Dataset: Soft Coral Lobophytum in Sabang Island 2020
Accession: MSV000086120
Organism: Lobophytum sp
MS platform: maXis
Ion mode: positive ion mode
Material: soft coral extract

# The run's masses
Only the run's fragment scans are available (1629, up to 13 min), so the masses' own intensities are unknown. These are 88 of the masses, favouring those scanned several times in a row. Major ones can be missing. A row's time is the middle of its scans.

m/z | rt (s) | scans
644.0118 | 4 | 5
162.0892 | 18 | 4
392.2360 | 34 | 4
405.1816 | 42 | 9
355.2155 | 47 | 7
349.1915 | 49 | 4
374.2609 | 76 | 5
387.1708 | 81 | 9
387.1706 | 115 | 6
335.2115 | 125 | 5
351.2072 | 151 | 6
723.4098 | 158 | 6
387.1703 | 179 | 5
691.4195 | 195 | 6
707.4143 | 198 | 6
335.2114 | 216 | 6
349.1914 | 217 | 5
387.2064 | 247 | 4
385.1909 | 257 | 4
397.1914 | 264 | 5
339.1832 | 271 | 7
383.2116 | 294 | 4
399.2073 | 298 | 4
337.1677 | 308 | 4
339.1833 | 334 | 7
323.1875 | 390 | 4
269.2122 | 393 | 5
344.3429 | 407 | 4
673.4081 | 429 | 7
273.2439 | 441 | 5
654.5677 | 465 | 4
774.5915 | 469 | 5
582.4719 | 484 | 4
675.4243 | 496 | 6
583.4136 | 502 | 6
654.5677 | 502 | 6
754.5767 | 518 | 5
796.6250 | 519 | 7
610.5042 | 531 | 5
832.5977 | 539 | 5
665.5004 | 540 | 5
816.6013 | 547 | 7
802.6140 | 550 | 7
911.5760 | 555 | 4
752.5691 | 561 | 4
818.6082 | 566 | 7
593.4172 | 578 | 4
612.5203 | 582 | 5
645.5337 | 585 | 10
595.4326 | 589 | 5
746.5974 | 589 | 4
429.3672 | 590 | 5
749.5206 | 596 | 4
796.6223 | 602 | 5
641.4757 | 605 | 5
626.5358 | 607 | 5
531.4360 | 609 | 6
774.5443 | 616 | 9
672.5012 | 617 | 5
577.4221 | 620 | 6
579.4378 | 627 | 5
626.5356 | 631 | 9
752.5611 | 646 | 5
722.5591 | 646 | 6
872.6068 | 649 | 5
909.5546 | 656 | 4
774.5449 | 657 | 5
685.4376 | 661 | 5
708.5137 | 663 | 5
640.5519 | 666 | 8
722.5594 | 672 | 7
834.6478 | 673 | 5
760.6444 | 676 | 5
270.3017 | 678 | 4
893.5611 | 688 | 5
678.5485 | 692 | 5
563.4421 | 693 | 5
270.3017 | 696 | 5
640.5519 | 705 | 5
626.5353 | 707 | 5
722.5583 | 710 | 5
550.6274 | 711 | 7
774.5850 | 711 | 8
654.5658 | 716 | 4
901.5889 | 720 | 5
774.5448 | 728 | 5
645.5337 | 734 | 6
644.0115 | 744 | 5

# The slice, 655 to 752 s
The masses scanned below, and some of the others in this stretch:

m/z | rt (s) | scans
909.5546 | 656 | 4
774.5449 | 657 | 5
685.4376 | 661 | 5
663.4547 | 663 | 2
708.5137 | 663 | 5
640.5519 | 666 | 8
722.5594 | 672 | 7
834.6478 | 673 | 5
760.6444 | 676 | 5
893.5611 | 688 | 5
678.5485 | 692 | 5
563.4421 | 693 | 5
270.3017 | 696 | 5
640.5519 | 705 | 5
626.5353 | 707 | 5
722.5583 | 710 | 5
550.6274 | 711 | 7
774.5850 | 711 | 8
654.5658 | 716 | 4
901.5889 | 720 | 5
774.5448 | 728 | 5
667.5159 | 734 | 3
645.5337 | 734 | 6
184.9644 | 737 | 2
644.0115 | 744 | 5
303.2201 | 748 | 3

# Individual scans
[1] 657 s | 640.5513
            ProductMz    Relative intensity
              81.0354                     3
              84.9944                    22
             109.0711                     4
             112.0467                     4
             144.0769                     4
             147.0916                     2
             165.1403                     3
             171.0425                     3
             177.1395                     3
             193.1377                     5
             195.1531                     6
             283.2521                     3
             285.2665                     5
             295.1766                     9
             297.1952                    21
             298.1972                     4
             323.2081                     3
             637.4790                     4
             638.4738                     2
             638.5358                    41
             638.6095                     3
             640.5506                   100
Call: Small ions: 144.0769 C5H10N3O2+.

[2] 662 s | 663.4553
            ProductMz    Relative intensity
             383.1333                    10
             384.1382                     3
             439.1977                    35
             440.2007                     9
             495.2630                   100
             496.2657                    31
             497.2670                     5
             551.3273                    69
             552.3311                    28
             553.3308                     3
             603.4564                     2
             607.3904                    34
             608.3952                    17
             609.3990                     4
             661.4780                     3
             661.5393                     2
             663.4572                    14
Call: Best ion formula, uncertain: C42H64O4P+. The call may need more than this one scan.

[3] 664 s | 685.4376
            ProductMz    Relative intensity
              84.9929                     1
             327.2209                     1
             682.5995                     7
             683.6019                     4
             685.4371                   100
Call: Composition C42H63NaO4P+; not identified further. This ion alone may not settle the call.

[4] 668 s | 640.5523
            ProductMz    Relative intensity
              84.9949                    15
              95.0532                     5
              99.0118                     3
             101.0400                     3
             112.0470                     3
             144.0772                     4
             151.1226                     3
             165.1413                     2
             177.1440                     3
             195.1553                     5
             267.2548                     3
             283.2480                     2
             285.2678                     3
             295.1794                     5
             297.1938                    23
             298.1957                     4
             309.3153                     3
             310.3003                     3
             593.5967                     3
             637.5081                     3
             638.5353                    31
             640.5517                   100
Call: Small ions: 151.1226 C9H15N2+, 144.0772 C5H10N3O2+.

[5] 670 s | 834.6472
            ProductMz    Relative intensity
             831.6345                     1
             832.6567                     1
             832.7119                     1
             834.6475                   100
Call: Best ion formula, uncertain: C47H89NNaO9+. This ion alone may not settle the call.

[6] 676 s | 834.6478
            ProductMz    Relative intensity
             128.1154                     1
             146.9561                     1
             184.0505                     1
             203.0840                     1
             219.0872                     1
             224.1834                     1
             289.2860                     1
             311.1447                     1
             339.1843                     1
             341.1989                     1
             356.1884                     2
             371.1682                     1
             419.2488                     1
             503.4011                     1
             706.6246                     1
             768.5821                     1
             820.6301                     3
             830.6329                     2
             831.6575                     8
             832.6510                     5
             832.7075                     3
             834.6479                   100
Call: Best ion formula, uncertain: C47H89NNaO9+. This ion alone may not settle the call.

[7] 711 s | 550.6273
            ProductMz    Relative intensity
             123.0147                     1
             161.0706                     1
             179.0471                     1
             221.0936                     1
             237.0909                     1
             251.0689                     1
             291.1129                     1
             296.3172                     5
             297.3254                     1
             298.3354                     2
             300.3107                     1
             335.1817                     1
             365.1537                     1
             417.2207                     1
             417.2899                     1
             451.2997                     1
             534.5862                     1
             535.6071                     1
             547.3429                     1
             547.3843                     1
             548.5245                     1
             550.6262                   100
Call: Small ions: 161.0706 C9H9N2O+.

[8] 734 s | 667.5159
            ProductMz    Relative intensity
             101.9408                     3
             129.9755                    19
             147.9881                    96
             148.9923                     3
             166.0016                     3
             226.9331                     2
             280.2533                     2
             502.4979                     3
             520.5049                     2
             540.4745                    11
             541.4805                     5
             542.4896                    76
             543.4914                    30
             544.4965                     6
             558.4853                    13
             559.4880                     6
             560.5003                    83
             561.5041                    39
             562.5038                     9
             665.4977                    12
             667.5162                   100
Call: Formula candidates: C36H73N2NaO5P+ 0.23.

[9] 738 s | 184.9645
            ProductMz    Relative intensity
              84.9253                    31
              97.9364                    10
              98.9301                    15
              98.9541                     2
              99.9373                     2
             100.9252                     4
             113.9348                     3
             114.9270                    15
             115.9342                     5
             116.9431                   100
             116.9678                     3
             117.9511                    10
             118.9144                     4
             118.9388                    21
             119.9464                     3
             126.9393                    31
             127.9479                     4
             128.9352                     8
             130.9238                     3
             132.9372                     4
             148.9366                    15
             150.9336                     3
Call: Reads as inorganic or metal-containing ion.

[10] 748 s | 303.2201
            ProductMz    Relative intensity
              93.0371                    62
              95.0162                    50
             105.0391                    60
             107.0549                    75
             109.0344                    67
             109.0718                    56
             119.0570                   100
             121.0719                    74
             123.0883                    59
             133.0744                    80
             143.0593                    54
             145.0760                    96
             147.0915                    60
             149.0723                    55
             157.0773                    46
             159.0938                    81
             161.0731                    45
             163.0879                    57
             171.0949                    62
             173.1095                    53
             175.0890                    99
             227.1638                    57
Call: Unknown.

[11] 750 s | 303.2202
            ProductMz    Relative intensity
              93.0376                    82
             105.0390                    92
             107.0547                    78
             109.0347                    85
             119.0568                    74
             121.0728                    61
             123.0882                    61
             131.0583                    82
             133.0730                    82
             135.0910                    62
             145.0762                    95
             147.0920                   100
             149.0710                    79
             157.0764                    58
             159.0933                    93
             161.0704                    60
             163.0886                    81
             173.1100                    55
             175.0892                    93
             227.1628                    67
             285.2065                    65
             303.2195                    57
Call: No annotation.

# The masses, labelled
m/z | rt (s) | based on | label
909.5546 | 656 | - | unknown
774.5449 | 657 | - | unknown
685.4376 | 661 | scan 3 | probably C42H63NaO4P+
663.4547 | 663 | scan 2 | tentatively C42H64O4P+
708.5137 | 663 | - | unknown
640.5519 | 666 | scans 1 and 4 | unknown
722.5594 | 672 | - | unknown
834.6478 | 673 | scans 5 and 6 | tentatively C47H89NNaO9+
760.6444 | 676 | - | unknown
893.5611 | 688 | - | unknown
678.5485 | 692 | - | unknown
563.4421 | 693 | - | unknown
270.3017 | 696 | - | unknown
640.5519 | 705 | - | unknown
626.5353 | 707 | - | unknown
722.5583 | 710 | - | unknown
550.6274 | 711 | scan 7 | unknown
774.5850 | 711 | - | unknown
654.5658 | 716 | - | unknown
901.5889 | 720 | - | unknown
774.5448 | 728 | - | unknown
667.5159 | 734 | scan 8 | unknown
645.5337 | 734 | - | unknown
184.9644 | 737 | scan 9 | probably an inorganic or metal-containing ion
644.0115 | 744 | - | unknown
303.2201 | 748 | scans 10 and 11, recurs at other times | unknown (perhaps background, or a peak's tail)